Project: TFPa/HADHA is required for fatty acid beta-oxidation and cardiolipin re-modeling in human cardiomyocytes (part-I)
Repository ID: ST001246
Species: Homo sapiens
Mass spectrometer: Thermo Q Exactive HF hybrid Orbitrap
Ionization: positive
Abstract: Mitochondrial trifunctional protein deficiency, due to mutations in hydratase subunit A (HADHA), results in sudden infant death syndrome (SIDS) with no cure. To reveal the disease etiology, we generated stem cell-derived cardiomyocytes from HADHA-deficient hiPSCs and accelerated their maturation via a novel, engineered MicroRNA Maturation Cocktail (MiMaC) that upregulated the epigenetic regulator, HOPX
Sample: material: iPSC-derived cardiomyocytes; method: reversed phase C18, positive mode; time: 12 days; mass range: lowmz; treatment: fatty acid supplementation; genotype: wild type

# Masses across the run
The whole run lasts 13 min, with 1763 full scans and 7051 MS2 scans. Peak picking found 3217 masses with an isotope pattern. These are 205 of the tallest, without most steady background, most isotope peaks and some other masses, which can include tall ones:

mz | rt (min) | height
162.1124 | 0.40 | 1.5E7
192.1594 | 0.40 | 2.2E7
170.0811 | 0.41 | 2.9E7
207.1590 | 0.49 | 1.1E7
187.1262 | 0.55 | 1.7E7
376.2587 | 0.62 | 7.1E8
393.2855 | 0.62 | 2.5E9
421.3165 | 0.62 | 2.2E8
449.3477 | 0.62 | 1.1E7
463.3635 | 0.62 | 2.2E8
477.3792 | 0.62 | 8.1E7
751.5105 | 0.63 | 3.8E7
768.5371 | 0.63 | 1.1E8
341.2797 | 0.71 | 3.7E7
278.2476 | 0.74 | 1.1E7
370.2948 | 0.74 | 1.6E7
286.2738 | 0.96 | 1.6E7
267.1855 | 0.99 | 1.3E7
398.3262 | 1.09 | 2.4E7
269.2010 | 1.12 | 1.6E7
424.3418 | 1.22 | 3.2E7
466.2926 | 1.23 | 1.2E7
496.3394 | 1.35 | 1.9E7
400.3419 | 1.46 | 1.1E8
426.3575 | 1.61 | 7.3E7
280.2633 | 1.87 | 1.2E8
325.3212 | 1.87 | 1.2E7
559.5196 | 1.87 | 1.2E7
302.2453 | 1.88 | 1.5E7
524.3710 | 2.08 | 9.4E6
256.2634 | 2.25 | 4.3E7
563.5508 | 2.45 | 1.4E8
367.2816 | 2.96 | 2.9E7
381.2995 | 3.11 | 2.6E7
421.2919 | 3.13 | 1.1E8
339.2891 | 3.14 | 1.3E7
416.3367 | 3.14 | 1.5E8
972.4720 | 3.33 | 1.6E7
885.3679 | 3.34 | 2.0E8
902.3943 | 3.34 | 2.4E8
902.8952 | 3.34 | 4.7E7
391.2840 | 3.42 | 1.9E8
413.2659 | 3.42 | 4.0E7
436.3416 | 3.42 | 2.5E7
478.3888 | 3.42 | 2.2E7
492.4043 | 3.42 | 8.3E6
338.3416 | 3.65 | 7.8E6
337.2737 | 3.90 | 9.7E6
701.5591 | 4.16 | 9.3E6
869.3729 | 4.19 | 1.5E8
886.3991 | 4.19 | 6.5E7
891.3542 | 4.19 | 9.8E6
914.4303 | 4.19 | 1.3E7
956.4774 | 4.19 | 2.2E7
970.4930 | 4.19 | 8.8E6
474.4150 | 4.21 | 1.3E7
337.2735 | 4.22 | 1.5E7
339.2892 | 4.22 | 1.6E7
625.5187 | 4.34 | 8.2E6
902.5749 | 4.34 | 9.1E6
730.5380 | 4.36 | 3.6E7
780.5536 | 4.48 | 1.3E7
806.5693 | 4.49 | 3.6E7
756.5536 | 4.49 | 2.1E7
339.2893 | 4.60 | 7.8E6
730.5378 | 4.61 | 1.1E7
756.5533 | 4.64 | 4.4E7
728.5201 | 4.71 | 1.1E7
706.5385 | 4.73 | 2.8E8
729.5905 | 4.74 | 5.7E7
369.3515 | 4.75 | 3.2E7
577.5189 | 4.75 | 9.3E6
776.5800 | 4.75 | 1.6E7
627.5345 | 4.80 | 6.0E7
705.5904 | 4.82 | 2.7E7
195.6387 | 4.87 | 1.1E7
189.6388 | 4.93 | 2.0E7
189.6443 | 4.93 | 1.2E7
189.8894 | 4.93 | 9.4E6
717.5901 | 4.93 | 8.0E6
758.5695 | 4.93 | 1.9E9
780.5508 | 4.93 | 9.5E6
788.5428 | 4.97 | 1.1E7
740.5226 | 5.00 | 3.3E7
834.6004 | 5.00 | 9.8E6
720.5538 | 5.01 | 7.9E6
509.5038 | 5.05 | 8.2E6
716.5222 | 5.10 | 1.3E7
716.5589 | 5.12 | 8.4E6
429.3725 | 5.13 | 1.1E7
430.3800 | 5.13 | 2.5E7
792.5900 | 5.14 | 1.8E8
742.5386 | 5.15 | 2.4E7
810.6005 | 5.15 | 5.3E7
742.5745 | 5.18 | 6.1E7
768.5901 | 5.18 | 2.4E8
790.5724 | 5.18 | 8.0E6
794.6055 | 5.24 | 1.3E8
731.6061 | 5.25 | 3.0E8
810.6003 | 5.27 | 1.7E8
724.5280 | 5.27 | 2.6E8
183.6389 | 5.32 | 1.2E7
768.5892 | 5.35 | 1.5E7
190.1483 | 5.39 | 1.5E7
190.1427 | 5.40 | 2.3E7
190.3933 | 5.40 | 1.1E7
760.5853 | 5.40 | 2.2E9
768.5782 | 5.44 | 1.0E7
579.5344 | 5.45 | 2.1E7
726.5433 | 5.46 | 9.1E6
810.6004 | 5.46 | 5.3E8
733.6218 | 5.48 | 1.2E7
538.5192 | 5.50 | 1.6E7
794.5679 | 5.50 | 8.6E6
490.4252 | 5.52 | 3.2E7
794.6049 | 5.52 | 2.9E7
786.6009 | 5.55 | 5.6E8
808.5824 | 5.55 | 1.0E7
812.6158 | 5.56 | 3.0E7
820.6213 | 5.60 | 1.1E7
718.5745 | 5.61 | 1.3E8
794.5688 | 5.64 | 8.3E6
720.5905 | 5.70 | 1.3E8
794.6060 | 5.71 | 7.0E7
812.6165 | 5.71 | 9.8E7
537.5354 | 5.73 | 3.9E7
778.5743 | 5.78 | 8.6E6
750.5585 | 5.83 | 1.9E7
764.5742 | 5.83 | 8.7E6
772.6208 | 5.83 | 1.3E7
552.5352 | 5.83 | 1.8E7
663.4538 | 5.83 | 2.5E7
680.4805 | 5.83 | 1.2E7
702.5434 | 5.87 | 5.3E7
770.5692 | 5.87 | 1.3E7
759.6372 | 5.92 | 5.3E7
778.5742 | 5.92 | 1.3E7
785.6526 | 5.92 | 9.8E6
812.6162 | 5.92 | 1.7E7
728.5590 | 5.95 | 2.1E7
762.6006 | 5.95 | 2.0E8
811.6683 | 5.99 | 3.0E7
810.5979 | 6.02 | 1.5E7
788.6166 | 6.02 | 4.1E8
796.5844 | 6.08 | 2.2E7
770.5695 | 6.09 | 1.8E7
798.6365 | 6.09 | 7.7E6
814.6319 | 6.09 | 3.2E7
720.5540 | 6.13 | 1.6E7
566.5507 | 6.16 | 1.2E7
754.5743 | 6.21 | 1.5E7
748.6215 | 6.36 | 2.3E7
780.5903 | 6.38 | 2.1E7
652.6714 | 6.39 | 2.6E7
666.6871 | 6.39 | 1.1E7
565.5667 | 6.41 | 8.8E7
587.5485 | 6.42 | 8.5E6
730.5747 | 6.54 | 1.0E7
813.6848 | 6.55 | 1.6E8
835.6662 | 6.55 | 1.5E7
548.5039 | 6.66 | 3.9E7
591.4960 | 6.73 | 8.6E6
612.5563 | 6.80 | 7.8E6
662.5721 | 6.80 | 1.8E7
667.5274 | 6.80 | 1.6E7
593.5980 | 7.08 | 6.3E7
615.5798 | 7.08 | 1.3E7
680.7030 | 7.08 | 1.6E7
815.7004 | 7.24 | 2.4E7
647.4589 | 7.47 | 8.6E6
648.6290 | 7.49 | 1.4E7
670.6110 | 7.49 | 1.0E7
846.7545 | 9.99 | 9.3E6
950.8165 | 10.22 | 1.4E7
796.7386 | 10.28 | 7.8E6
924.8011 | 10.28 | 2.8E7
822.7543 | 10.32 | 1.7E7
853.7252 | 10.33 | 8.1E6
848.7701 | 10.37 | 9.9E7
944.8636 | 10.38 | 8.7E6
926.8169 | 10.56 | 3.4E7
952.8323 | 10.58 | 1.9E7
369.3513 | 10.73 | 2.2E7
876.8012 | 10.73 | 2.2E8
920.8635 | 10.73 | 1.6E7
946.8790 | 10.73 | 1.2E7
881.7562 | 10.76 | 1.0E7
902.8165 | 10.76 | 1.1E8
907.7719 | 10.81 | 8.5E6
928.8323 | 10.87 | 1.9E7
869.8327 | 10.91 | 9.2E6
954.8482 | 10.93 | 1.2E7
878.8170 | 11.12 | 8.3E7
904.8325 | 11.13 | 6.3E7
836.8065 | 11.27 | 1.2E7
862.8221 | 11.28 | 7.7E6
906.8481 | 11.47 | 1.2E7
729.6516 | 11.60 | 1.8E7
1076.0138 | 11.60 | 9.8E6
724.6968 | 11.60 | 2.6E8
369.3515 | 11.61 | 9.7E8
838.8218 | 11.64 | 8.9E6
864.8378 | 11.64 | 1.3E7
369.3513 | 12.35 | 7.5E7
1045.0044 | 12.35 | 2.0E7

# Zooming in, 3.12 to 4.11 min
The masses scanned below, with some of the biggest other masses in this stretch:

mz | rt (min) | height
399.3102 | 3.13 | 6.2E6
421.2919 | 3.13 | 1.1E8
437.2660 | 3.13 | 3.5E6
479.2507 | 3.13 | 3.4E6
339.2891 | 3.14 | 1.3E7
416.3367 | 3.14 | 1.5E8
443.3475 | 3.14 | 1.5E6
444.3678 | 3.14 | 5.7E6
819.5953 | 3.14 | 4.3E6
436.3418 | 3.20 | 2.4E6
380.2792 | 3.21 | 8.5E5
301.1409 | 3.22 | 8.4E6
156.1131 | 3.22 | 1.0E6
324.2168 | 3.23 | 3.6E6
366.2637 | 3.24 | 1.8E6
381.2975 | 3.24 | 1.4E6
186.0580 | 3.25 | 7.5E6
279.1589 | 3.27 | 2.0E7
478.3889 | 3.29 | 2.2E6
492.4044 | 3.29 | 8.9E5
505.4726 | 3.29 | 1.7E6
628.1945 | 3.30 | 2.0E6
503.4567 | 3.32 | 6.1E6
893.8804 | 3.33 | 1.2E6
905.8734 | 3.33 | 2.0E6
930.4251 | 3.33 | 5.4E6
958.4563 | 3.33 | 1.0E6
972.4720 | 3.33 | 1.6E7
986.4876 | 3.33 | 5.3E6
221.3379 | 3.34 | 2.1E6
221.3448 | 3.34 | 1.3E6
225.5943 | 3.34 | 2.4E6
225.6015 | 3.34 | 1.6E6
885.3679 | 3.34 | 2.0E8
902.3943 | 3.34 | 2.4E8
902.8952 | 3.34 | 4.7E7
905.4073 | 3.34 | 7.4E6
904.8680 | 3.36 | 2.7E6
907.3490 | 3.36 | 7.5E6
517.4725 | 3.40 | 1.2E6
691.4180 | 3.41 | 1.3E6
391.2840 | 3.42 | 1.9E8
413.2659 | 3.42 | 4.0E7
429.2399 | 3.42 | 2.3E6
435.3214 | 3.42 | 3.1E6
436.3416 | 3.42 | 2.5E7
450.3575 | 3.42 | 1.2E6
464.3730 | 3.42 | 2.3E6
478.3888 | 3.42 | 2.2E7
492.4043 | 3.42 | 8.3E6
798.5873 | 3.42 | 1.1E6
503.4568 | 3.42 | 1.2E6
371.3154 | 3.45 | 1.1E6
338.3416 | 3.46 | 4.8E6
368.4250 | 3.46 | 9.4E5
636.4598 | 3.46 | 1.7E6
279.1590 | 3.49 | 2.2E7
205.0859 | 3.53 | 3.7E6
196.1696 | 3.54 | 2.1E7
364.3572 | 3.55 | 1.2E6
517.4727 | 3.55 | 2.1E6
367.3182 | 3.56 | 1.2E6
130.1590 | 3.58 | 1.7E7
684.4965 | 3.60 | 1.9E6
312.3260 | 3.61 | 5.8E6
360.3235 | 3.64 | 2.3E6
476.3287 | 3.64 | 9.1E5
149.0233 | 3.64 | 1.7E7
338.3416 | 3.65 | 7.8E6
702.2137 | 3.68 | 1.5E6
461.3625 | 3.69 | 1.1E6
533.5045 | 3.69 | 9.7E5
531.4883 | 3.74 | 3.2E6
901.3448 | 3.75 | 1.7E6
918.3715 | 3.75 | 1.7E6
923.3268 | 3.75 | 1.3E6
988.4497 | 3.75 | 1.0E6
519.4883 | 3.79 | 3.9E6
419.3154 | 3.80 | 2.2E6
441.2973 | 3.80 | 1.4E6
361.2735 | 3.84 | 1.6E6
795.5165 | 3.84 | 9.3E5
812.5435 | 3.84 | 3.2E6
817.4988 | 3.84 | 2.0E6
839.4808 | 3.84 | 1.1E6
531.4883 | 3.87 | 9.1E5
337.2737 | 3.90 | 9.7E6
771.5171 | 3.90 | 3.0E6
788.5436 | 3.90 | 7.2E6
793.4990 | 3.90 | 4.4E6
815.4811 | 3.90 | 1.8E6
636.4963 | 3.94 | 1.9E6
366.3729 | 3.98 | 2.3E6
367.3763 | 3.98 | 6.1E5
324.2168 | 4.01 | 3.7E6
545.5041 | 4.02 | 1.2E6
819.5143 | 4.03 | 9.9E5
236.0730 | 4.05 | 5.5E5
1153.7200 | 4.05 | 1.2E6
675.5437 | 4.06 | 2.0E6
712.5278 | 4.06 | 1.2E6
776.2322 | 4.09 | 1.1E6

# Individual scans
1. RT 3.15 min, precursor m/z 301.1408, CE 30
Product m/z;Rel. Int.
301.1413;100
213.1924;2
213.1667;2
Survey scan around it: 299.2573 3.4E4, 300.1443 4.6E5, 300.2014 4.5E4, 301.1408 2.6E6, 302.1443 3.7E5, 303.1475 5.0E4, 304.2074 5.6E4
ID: The ion is C16H22NaO4+. A better scan would help confirm this.

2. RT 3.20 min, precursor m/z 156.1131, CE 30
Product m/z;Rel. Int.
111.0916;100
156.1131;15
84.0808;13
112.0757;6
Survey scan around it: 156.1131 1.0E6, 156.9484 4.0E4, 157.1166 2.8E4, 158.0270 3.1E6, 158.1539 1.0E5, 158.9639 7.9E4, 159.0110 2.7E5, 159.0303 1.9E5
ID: Ion C7H14N3O+, likely [M+H]+ of C7H13N3O; structure open. Confidence 0.71. Class: Carboxylic acids and derivatives.
Annotated peaks:
156.1131 = C7H14N3O+ (precursor)
112.0757 = C6H10NO+ loss of CH4N2
111.0916 = C6H11N2+ loss of CH3NO
84.0808 = C5H10N+ loss of C2H4N2O

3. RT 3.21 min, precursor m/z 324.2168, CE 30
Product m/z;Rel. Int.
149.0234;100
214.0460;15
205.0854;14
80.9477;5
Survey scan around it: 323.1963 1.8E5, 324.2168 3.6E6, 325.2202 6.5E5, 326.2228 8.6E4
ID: Ion C18H30NO4+, likely [M+NH4]+ of C18H26O4; structure open. Confidence 0.97.
Possible structures for C18H26O4 [M+NH4]+ (probability):
1-O-butyl 2-O-hexyl benzene-1,2-dicarboxylate, CCCCCCOC(=O)c1ccccc1C(=O)OCCCC (0.12)
other (0.88)
Annotated peaks:
149.0234 = C8H5O3+

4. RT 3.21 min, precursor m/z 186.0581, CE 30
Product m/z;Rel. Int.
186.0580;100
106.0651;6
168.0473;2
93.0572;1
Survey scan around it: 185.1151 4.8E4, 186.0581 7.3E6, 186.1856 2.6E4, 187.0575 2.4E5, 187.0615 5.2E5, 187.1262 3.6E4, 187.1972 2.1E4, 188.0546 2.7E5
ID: Ion formula probably C8H12NO2S+. The call may need more than this one scan. Confidence 0.73.
Annotated peaks:
186.0580 = C8H12NO2S+ (precursor)
168.0473 = C8H10NOS+ loss of H2O
106.0651 = C7H8N+ loss of CH4O2S
93.0572 = C6H7N+•

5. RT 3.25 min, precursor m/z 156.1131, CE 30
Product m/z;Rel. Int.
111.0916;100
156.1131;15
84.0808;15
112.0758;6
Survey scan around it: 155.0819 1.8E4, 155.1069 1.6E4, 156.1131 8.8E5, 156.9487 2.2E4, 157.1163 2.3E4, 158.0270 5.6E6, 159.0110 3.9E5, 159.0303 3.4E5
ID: Ion C7H14N3O+, likely [M+H]+ of C7H13N3O; structure open. Confidence 0.71.
Annotated peaks:
156.1131 = C7H14N3O+ (precursor)
112.0758 = C6H10NO+ loss of CH4N2
111.0916 = C6H11N2+ loss of CH3NO
84.0808 = C5H10N+ loss of C2H4N2O

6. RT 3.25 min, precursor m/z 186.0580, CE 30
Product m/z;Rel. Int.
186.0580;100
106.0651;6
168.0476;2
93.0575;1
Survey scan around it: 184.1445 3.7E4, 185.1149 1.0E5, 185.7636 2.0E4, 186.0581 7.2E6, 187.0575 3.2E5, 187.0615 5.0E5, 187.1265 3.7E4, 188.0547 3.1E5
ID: Ion formula probably C8H12NO2S+. The call may need more than this one scan. Confidence 0.72.
Annotated peaks:
186.0580 = C8H12NO2S+ (precursor)
168.0476 = C8H10NOS+ loss of H2O
106.0651 = C7H8N+ loss of CH4O2S
93.0575 = C6H7N+•

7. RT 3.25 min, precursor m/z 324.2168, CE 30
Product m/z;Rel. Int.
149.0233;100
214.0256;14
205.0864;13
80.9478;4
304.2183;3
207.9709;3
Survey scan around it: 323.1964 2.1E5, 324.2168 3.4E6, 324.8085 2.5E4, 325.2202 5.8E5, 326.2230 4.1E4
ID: Ion C18H30NO4+, likely [M+NH4]+ of C18H26O4; structure open. Confidence 0.97.
Possible structures for C18H26O4 [M+NH4]+ (probability):
1-O-butyl 2-O-hexyl benzene-1,2-dicarboxylate, CCCCCCOC(=O)c1ccccc1C(=O)OCCCC (0.12)
other (0.88)
Annotated peaks:
149.0233 = C8H5O3+

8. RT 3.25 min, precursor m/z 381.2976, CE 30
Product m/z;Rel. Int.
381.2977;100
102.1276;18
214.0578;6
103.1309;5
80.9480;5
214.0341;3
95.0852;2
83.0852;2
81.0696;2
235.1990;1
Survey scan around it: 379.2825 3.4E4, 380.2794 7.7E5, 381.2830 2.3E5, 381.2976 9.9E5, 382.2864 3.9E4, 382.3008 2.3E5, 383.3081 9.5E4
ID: Ion formula probably C21H42NaO4+. A better scan would help confirm this.

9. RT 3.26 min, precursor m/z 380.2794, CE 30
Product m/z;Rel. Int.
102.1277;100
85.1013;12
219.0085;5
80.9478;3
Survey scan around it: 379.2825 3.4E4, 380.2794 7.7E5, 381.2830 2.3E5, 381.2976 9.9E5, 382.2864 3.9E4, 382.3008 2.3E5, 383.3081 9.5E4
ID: Ion formula probably C22H38NO4+. Confidence 0.82.
Annotated peaks:
102.1277 = C6H16N+
85.1013 = C6H13+

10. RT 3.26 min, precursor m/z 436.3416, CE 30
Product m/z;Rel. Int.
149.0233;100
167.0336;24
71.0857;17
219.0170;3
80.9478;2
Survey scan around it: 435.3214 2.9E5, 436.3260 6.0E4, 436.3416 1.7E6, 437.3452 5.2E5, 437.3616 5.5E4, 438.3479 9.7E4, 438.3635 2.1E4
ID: Ion C26H46NO4+, likely [M+NH4]+ of C26H42O4; structure open. Confidence 0.93.
Possible structures for C26H42O4 [M+NH4]+ (probability):
Dinonyl phthalate, CCCCCCCCCOC(=O)c1ccccc1C(=O)OCCCCCCCCC (0.11)
Octyl decyl phthalate, CCCCCCCCCCOC(=O)c1ccccc1C(=O)OCCCCCCCC (0.05)
1-O-heptyl 2-O-undecyl benzene-1,2-dicarboxylate, CCCCCCCCCCCOC(=O)c1ccccc1C(=O)OCCCCCCC (0.04)
bis(2-ethylheptyl) benzene-1,2-dicarboxylate, CCCCCC(CC)COC(=O)c1ccccc1C(=O)OCC(CC)CCCCC (0.03)
other (0.77)
Annotated peaks:
167.0336 = C8H7O4+
149.0233 = C8H5O3+
71.0857 = C5H11+

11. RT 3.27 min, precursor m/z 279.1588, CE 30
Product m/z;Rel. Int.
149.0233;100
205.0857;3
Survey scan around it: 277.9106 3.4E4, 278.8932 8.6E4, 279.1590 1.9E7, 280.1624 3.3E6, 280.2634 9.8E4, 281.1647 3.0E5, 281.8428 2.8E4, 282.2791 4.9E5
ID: Tentatively Dibutyl phthalate, CCCCOC(=O)c1ccccc1C(=O)OCCCC or a related isomer (C16H22O4, [M+H]+). Confidence 0.57. Class: Benzene and substituted derivatives.
Possible structures for C16H22O4 [M+H]+ (probability):
Dibutyl phthalate, CCCCOC(=O)c1ccccc1C(=O)OCCCC (0.44)
Diisobutyl phthalate, CC(C)COC(=O)c1ccccc1C(=O)OCC(C)C (0.06)
Octyl hydrogen phthalate, CCCCCCCCOC(=O)c1ccccc1C(=O)O (0.05)
other (0.45)
Annotated peaks:
149.0233 = C8H5O3+

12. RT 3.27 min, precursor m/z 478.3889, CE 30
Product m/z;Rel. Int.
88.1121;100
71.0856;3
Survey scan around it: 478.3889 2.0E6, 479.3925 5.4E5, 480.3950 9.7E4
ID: Ion formula probably C29H52NO4+. Confidence 0.81.
Annotated peaks:
88.1121 = C5H14N+

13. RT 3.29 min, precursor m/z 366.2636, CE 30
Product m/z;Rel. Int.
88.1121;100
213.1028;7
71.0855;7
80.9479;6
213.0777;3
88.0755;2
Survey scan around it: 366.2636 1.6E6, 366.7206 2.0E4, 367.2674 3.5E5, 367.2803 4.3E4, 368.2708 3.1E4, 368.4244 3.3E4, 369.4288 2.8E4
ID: Ion formula probably C21H36NO4+. Confidence 0.74.
Annotated peaks:
88.1121 = C5H14N+
71.0855 = C5H11+

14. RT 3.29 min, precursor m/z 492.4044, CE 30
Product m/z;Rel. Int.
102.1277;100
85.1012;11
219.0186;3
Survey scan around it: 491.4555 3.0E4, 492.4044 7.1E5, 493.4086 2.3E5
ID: Ion formula probably C30H54NO4+. Confidence 0.81.
Annotated peaks:
85.1012 = C6H13+

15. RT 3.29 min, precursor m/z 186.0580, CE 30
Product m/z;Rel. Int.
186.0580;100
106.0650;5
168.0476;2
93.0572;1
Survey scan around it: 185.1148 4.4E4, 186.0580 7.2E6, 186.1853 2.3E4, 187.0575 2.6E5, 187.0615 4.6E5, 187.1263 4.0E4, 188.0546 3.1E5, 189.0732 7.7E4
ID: Ion formula probably C8H12NO2S+. The call may need more than this one scan. Confidence 0.64.
Annotated peaks:
186.0580 = C8H12NO2S+ (precursor)
168.0476 = C8H10NOS+ loss of H2O
106.0650 = C7H8N+ loss of CH4O2S
93.0572 = C6H7N+•

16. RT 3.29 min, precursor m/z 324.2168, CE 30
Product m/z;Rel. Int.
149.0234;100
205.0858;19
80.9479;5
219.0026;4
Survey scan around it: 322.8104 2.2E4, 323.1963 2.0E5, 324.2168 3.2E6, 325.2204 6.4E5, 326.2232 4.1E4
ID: Ion C18H30NO4+, likely [M+NH4]+ of C18H26O4; structure open. Confidence 0.98. Class: Benzene and substituted derivatives.
Possible structures for C18H26O4 [M+NH4]+ (probability):
1-O-butyl 2-O-hexyl benzene-1,2-dicarboxylate, CCCCCCOC(=O)c1ccccc1C(=O)OCCCC (0.12)
other (0.88)
Annotated peaks:
149.0234 = C8H5O3+

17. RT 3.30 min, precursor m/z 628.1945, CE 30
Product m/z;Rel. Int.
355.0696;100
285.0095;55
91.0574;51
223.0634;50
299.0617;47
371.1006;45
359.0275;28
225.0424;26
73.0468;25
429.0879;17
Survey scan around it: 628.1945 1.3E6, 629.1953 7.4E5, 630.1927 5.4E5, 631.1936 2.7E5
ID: Likely siloxane background ion. Confidence 0.95.

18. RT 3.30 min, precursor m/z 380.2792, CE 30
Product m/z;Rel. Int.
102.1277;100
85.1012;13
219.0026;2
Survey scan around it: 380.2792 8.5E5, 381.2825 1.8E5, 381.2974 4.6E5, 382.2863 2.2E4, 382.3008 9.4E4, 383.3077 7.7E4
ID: Ion formula probably C22H38NO4+. Confidence 0.69.
Annotated peaks:
102.1277 = C6H16N+
85.1012 = C6H13+

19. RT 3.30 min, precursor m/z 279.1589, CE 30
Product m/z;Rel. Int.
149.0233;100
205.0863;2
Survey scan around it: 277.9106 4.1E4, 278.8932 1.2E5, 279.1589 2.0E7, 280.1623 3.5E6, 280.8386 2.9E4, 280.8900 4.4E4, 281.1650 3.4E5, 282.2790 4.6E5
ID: Tentatively Dibutyl phthalate, CCCCOC(=O)c1ccccc1C(=O)OCCCC or a related isomer (C16H22O4, [M+H]+). Confidence 0.57.
Possible structures for C16H22O4 [M+H]+ (probability):
Dibutyl phthalate, CCCCOC(=O)c1ccccc1C(=O)OCCCC (0.44)
Diisobutyl phthalate, CC(C)COC(=O)c1ccccc1C(=O)OCC(C)C (0.06)
Octyl hydrogen phthalate, CCCCCCCCOC(=O)c1ccccc1C(=O)O (0.05)
other (0.45)
Annotated peaks:
149.0233 = C8H5O3+

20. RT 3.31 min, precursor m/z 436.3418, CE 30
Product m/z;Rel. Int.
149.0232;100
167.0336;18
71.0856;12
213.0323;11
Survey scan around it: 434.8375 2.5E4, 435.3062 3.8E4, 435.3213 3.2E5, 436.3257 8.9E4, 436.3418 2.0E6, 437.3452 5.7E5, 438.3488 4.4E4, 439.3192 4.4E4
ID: Ion C26H46NO4+, likely [M+NH4]+ of C26H42O4; structure open. Confidence 0.93. Class: Benzene and substituted derivatives.
Possible structures for C26H42O4 [M+NH4]+ (probability):
Dinonyl phthalate, CCCCCCCCCOC(=O)c1ccccc1C(=O)OCCCCCCCCC (0.11)
Octyl decyl phthalate, CCCCCCCCCCOC(=O)c1ccccc1C(=O)OCCCCCCCC (0.05)
1-O-heptyl 2-O-undecyl benzene-1,2-dicarboxylate, CCCCCCCCCCCOC(=O)c1ccccc1C(=O)OCCCCCCC (0.04)
bis(2-ethylheptyl) benzene-1,2-dicarboxylate, CCCCCC(CC)COC(=O)c1ccccc1C(=O)OCC(CC)CCCCC (0.03)
other (0.77)
Annotated peaks:
167.0336 = C8H7O4+
149.0232 = C8H5O3+
71.0856 = C5H11+

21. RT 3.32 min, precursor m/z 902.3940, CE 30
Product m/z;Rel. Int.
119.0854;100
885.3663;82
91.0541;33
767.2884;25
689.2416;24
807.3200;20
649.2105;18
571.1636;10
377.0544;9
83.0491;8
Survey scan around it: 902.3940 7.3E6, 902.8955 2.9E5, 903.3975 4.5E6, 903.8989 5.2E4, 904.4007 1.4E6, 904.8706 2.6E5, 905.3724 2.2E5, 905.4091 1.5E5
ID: Ion formula probably C53H62NO8P2+. Confidence 0.58.
Possible structures for C53H58O8P2 [M+NH4]+ (probability):
CC(C)(c1ccccc1)c1ccc(OP2(=O)OCC3(CO2)COP(=O)(Oc2ccc(C(C)(C)c4ccccc4)cc2C(C)(C)c2ccccc2)OC3)c(C(C)(C)c2ccccc2)c1 (0.46)
other (0.54)
Annotated peaks:
885.3663 = C53H59O8P2+ loss of NH3
807.3200 = C47H53O8P2+ loss of C6H9N
767.2884 = C44H49O8P2+
689.2416 = C38H43O8P2+
649.2105 = C35H39O8P2+
571.1636 = C29H33O8P2+
377.0544 = C14H19O8P2+
119.0854 = C9H11+
91.0541 = C7H7+
83.0491 = C5H7O+

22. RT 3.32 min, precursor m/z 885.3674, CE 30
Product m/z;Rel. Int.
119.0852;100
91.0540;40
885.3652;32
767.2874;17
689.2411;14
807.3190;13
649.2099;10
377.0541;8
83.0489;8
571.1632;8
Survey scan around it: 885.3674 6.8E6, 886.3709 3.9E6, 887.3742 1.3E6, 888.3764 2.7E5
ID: Elutes with scan 21, and together they fit one molecule, C53H58O8P2, as [M+NH4]+ there and [M+H]+ here. Tentatively CC(C)(c1ccccc1)c1ccc(OP2(=O)OCC3(CO2)COP(=O)(Oc2ccc(C(C)(C)c4ccccc4)cc2C(C)(C)c2ccccc2)OC3)c(C(C)(C)c2ccccc2)c1 (C53H58O8P2, [M+H]+). Confidence 0.57.
Possible structures for C53H58O8P2 [M+H]+ (probability):
CC(C)(c1ccccc1)c1ccc(OP2(=O)OCC3(CO2)COP(=O)(Oc2ccc(C(C)(C)c4ccccc4)cc2C(C)(C)c2ccccc2)OC3)c(C(C)(C)c2ccccc2)c1 (0.57)
other (0.43)
Annotated peaks:
885.3652 = C53H59O8P2+ (precursor)
807.3190 = C47H53O8P2+ loss of C6H6
767.2874 = C44H49O8P2+
689.2411 = C38H43O8P2+
649.2099 = C35H39O8P2+
571.1632 = C29H33O8P2+
377.0541 = C14H19O8P2+
119.0852 = C9H11+
91.0540 = C7H7+
83.0489 = C5H7O+

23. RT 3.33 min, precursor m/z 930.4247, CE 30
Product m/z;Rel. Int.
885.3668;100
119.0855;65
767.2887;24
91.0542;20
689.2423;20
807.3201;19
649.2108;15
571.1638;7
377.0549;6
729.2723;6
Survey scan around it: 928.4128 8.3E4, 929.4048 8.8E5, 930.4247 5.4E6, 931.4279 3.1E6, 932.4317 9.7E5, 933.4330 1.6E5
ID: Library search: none. No formula scored well. Losses from the precursor: C2H7N to 885.3668. Fragments with one fitting formula: 119.0855 C9H11+, 91.0542 C7H7+.

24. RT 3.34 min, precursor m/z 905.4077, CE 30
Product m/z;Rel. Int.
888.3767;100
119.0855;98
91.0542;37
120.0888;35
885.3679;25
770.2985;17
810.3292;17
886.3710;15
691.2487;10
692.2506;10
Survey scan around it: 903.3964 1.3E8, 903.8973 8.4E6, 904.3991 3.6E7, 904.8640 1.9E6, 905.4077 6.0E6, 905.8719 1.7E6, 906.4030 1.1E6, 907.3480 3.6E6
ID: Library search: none. No formula scored well. Fragments with one fitting formula: 119.0855 C9H11+, 91.0542 C7H7+.

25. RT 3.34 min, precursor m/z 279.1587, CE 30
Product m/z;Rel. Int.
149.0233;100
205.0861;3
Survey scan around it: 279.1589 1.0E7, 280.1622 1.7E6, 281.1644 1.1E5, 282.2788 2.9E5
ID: Ion C16H23O4+, likely [M+H]+ of C16H22O4; structure open. Confidence 0.72.
Possible structures for C16H22O4 [M+H]+ (probability):
Dibutyl phthalate, CCCCOC(=O)c1ccccc1C(=O)OCCCC (0.44)
Diisobutyl phthalate, CC(C)COC(=O)c1ccccc1C(=O)OCC(C)C (0.09)
Octyl hydrogen phthalate, CCCCCCCCOC(=O)c1ccccc1C(=O)O (0.07)
other (0.40)
Annotated peaks:
149.0233 = C8H5O3+

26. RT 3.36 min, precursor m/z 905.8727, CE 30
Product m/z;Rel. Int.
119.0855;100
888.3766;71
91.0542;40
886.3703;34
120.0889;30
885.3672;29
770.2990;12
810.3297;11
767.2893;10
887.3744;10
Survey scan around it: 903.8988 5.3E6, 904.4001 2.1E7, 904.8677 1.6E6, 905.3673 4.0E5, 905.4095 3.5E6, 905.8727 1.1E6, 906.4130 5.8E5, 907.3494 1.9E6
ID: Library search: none. No formula scored well. Fragments with one fitting formula: 119.0855 C9H11+, 91.0542 C7H7+. The spectrum may be mixed.

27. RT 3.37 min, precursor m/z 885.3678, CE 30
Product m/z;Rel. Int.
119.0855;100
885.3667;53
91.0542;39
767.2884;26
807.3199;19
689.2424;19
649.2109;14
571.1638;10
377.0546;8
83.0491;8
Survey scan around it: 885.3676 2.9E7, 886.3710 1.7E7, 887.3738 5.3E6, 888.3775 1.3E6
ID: Elutes with scan 21, and together they fit one molecule, C53H58O8P2, as [M+NH4]+ there and [M+H]+ here. Tentatively CC(C)(c1ccccc1)c1ccc(OP2(=O)OCC3(CO2)COP(=O)(Oc2ccc(C(C)(C)c4ccccc4)cc2C(C)(C)c2ccccc2)OC3)c(C(C)(C)c2ccccc2)c1 (C53H58O8P2, [M+H]+). A better scan would help confirm this. Confidence 0.52.
Possible structures for C53H58O8P2 [M+H]+ (probability):
CC(C)(c1ccccc1)c1ccc(OP2(=O)OCC3(CO2)COP(=O)(Oc2ccc(C(C)(C)c4ccccc4)cc2C(C)(C)c2ccccc2)OC3)c(C(C)(C)c2ccccc2)c1 (0.52)
other (0.48)
Annotated peaks:
885.3667 = C53H59O8P2+ (precursor)
807.3199 = C47H53O8P2+ loss of C6H6
767.2884 = C44H49O8P2+
689.2424 = C38H43O8P2+
649.2109 = C35H39O8P2+
571.1638 = C29H33O8P2+
377.0546 = C14H19O8P2+
119.0855 = C9H11+
91.0542 = C7H7+
83.0491 = C5H7O+

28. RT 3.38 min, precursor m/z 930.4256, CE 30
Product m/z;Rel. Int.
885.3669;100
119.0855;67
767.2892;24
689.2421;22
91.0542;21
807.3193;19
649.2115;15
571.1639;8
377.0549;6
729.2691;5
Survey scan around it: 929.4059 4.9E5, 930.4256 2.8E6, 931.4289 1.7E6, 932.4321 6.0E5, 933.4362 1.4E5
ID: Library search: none. No formula scored well. Losses from the precursor: C2H7N to 885.3669. Fragments with one fitting formula: 119.0855 C9H11+, 91.0542 C7H7+.

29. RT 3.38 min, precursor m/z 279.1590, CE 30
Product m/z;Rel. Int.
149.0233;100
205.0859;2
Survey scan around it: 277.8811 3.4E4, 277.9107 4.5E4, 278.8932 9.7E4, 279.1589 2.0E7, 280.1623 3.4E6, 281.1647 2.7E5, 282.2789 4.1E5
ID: Ion C16H23O4+, likely [M+H]+ of C16H22O4; structure open. Confidence 0.77.
Possible structures for C16H22O4 [M+H]+ (probability):
Dibutyl phthalate, CCCCOC(=O)c1ccccc1C(=O)OCCCC (0.43)
Diisobutyl phthalate, CC(C)COC(=O)c1ccccc1C(=O)OCC(C)C (0.08)
Octyl hydrogen phthalate, CCCCCCCCOC(=O)c1ccccc1C(=O)O (0.06)
other (0.43)
Annotated peaks:
149.0233 = C8H5O3+

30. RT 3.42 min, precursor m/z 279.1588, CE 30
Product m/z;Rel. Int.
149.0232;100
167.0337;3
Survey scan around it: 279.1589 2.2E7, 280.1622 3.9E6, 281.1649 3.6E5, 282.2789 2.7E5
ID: Tentatively MEHP, CCCCC(CC)COC(=O)c1ccccc1C(=O)O (C16H22O4, [M+H]+). Confidence 0.66.
Possible structures for C16H22O4 [M+H]+ (probability):
MEHP, CCCCC(CC)COC(=O)c1ccccc1C(=O)O (0.66)
Octyl hydrogen phthalate, CCCCCCCCOC(=O)c1ccccc1C(=O)O (0.04)
other (0.30)
Annotated peaks:
149.0232 = C8H5O3+

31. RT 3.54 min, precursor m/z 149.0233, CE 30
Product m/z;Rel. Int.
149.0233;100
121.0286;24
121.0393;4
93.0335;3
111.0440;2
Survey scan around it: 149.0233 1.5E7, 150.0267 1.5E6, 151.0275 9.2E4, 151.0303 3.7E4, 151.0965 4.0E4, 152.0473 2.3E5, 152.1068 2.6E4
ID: The ion is C8H5O3+. Confidence 1.00.
Annotated peaks:
149.0233 = C8H5O3+ (precursor)
121.0286 = C7H5O2+ loss of CO
93.0335 = C6H5O+ loss of C2O2

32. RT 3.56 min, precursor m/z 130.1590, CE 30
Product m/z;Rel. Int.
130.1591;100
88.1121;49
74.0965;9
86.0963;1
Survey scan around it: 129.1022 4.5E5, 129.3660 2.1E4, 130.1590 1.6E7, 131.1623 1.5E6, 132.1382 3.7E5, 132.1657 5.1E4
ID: The ion is C8H20N+. Confidence 1.00.
Annotated peaks:
130.1591 = C8H20N+ (precursor)
88.1121 = C5H14N+ loss of C3H6
74.0965 = C4H12N+ loss of C4H8

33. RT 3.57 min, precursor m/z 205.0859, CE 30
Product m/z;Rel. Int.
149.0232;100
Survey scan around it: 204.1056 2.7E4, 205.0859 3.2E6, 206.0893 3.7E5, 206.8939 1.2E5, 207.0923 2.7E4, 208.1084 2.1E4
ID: The ion is C12H13O3+. Confidence 0.99.
Annotated peaks:
149.0232 = C8H5O3+ loss of C4H8

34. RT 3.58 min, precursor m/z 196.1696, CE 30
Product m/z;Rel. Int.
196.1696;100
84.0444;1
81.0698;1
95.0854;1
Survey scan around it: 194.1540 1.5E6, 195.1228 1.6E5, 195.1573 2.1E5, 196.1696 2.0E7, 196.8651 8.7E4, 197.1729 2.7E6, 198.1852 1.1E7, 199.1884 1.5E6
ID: The ion is C12H22NO+. Confidence 1.00.
Annotated peaks:
196.1696 = C12H22NO+ (precursor)
95.0854 = C7H11+
84.0444 = C4H6NO+
81.0698 = C6H9+

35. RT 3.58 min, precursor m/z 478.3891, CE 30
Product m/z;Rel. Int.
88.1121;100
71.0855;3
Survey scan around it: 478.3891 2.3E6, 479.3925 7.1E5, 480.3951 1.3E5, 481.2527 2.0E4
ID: The ion is C29H52NO4+. Confidence 0.93.
Annotated peaks:
88.1121 = C5H14N+

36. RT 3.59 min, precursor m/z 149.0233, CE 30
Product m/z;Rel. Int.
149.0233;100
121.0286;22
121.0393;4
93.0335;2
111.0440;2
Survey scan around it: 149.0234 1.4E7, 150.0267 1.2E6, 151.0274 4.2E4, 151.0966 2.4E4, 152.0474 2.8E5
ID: The ion is C8H5O3+. Confidence 1.00.
Annotated peaks:
149.0233 = C8H5O3+ (precursor)
121.0286 = C7H5O2+ loss of CO
93.0335 = C6H5O+ loss of C2O2

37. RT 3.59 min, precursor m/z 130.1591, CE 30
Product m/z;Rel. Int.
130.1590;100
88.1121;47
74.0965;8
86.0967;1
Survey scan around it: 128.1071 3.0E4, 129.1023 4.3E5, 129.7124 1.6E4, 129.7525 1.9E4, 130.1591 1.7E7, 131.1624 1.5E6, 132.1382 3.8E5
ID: The ion is C8H20N+. Confidence 1.00.
Annotated peaks:
130.1590 = C8H20N+ (precursor)
88.1121 = C5H14N+ loss of C3H6
74.0965 = C4H12N+ loss of C4H8

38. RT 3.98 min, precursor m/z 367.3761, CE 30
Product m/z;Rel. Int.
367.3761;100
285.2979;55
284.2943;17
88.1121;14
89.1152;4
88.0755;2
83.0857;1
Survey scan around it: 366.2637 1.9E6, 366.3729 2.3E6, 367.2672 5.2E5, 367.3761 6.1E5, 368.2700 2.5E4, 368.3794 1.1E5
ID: The ion is C24H48NO+. The selected precursor is its M+1 isotope peak.

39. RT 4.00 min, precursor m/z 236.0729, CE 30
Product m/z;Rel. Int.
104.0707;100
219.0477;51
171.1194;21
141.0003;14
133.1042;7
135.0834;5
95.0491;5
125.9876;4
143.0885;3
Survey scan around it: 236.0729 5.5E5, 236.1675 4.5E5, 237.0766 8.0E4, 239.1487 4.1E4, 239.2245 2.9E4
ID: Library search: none. No formula scored well. Fragments with one fitting formula: 104.0707 C4H10NO2+, 95.0491 C6H7O+.

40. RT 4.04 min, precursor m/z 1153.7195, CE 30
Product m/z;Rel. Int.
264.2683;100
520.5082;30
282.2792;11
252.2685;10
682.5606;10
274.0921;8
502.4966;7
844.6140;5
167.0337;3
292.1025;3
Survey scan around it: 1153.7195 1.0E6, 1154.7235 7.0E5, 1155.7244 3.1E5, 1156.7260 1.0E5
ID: Tentatively GM3 d18:1/16:0, CCCCCCCCCCCCCC=CC(O)C(COC1OC(CO)C(OC2OC(CO)C(O)C(OC3(C(=O)O)CC(O)C(NC(C)=O)C(C(O)C(O)CO)O3)C2O)C(O)C1O)NC(=O)CCCCCCCCCCCCCCC or a related isomer (C57H104N2O21, [M+H]+). Confidence 0.67.
Annotated peaks:
844.6140 = C46H86NO12+
682.5606 = C40H76NO7+
282.2792 = C18H36NO+
274.0921 = C11H16NO7+
264.2683 = C18H34N+
252.2685 = C17H34N+

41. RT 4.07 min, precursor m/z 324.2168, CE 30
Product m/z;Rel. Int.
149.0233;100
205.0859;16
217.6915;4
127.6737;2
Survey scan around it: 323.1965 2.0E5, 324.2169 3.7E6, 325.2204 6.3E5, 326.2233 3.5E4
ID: Ion C18H30NO4+, likely [M+NH4]+ of C18H26O4; structure open. Confidence 0.98.
Possible structures for C18H26O4 [M+NH4]+ (probability):
1-O-butyl 2-O-hexyl benzene-1,2-dicarboxylate, CCCCCCOC(=O)c1ccccc1C(=O)OCCCC (0.18)
other (0.82)
Annotated peaks:
149.0233 = C8H5O3+

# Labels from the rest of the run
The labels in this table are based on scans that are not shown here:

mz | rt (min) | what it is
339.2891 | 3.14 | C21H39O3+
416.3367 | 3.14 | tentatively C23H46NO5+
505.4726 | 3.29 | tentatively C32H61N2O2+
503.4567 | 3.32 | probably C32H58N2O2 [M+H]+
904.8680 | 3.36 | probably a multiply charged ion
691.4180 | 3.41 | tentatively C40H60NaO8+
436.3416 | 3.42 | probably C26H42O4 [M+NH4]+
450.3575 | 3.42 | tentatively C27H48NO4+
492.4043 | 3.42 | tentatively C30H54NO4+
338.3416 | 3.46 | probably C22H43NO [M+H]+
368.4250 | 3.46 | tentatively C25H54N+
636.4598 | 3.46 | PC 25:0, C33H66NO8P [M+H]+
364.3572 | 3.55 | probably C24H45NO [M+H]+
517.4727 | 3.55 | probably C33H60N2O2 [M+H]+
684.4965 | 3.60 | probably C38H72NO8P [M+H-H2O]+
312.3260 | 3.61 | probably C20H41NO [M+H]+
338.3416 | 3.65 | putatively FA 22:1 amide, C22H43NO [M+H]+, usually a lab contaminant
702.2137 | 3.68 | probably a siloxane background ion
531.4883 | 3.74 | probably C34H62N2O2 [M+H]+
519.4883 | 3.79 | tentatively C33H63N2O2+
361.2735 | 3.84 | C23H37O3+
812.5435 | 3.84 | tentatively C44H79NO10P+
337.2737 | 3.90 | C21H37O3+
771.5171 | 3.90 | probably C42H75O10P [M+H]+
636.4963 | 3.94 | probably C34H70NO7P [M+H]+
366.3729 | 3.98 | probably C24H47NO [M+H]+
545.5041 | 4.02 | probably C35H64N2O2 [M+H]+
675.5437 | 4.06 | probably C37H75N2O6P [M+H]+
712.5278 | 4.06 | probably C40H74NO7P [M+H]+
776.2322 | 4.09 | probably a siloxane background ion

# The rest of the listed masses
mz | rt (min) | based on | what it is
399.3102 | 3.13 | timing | probably [M+H]+ of the molecule that gives 416.3367 (tentatively C23H42O5)
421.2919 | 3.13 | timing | probably [M+Na]+ of the molecule that gives 416.3367 (tentatively C23H42O5)
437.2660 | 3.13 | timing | probably [M+K]+ of the molecule that gives 416.3367 (tentatively C23H42O5)
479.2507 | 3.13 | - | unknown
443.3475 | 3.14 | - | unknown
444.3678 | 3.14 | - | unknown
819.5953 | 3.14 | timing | probably [2M+Na]+ of the molecule that gives 416.3367 (tentatively C23H42O5)
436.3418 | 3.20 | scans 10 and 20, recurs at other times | probably C26H42O4 [M+NH4]+ (perhaps background, or a peak's tail)
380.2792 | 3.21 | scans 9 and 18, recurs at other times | tentatively C22H38NO4+ (perhaps background, or a peak's tail)
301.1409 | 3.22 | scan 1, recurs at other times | probably C16H22NaO4+ (perhaps background, or a peak's tail)
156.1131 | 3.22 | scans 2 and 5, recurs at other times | probably C7H13N3O [M+H]+ (perhaps background, or a peak's tail)
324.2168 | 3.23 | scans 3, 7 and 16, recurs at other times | probably C18H26O4 [M+NH4]+ (perhaps background, or a peak's tail)
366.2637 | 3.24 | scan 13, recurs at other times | tentatively C21H36NO4+ (perhaps background, or a peak's tail)
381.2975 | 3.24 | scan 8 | tentatively C21H42NaO4+
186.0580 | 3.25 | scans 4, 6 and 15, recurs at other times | tentatively C8H12NO2S+ (perhaps background, or a peak's tail)
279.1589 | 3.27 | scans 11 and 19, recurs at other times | tentatively Dibutyl phthalate or an isomer, C16H22O4 [M+H]+, usually a lab contaminant (perhaps background, or a peak's tail)
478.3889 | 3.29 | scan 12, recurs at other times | tentatively C29H52NO4+ (perhaps background, or a peak's tail)
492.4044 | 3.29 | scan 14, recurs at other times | tentatively C30H54NO4+ (perhaps background, or a peak's tail)
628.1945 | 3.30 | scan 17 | probably a siloxane background ion
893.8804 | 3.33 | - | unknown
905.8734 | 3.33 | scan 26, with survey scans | probably an isotope peak of 904.8680
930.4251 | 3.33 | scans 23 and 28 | unknown
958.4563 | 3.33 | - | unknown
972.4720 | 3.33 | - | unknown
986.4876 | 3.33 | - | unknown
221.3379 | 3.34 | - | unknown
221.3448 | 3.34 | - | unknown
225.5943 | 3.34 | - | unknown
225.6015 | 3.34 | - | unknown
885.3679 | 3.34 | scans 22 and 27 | tentatively CC(C)(c1ccccc1)c1ccc(OP2(=O)OCC3(CO2)COP(=O)(Oc2ccc(C(C)(C)c4ccccc4)cc2C(C)(C)c2ccccc2)OC3)c(C(C)(C)c2ccccc2)c1, C53H58O8P2 [M+H]+, usually a lab contaminant
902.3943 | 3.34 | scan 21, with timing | probably [M+NH4]+ of the molecule that gives 885.3679 (C53H58O8P2), usually a lab contaminant
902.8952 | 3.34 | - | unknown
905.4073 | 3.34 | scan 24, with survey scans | probably an isotope peak of 902.3943
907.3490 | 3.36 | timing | probably [M+Na]+ of the molecule that gives 885.3679 (C53H58O8P2), usually a lab contaminant
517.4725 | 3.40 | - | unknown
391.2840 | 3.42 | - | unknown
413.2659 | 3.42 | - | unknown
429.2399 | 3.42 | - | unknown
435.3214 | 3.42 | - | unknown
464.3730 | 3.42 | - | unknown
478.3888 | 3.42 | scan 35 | C29H52NO4+
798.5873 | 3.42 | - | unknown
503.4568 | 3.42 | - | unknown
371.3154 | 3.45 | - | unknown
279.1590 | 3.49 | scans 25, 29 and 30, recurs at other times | tentatively MEHP, C16H22O4 [M+H]+, usually a lab contaminant (perhaps background, or a peak's tail)
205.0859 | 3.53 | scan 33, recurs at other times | C12H13O3+ (perhaps background, or a peak's tail)
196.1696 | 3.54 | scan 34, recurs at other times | C12H22NO+ (perhaps background, or a peak's tail)
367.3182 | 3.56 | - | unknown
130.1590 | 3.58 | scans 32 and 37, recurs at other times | C8H20N+ (perhaps background, or a peak's tail)
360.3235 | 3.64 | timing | probably [M+Na]+ of the molecule that gives 338.3416 (putatively FA 22:1 amide), usually a lab contaminant
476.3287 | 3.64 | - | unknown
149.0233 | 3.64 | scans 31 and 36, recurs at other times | C8H5O3+ (perhaps background, or a peak's tail)
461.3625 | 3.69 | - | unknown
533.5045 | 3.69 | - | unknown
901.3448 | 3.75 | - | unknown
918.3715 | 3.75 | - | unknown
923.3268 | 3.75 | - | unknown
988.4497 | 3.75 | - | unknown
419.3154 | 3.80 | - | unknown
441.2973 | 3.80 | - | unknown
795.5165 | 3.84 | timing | probably [M+H]+ of the molecule that gives 812.5435 (tentatively C44H75O10P)
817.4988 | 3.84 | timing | probably [M+Na]+ of the molecule that gives 812.5435 (tentatively C44H75O10P)
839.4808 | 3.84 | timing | probably [M+2Na-H]+ of the molecule that gives 812.5435 (tentatively C44H75O10P)
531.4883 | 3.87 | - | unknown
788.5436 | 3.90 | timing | probably [M+NH4]+ of the molecule that gives 771.5171 (C42H75O10P)
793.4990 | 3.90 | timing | probably [M+Na]+ of the molecule that gives 771.5171 (C42H75O10P)
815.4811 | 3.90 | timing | probably [M+2Na-H]+ of the molecule that gives 771.5171 (C42H75O10P)
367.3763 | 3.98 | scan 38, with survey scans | probably an isotope peak of 366.3729
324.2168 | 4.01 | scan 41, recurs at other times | probably C18H26O4 [M+NH4]+ (perhaps background, or a peak's tail)
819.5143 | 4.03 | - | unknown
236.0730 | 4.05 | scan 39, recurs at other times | unknown (perhaps background, or a peak's tail)
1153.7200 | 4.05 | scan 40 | tentatively GM3 d18:1/16:0 or an isomer, C57H104N2O21 [M+H]+

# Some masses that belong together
- At 3.14 min, 5 masses probably come from one molecule, C23H42O5: 416.3367 [M+NH4]+, 399.3102 [M+H]+, 421.2919 [M+Na]+, 437.2660 [M+K]+ and 819.5953 [2M+Na]+.
- At 3.34 min, 3 masses probably come from one molecule, tentatively CC(C)(c1ccccc1)c1ccc(OP2(=O)OCC3(CO2)COP(=O)(Oc2ccc(C(C)(C)c4ccccc4)cc2C(C)(C)c2ccccc2)OC3)c(C(C)(C)c2ccccc2)c1 (C53H58O8P2), usually a lab contaminant: 885.3679 [M+H]+, 907.3490 [M+Na]+ and 902.3943 [M+NH4]+.
- At 3.65 min, 2 masses probably come from one molecule, putatively FA 22:1 amide (C22H43NO), usually a lab contaminant: 338.3416 [M+H]+ and 360.3235 [M+Na]+.
- At 3.84 min, 4 masses probably come from one molecule, C44H75O10P: 812.5435 [M+NH4]+, 795.5165 [M+H]+, 817.4988 [M+Na]+ and 839.4808 [M+2Na-H]+.
- At 3.90 min, 4 masses probably come from one molecule, C42H75O10P: 771.5171 [M+H]+, 793.4990 [M+Na]+, 788.5436 [M+NH4]+ and 815.4811 [M+2Na-H]+.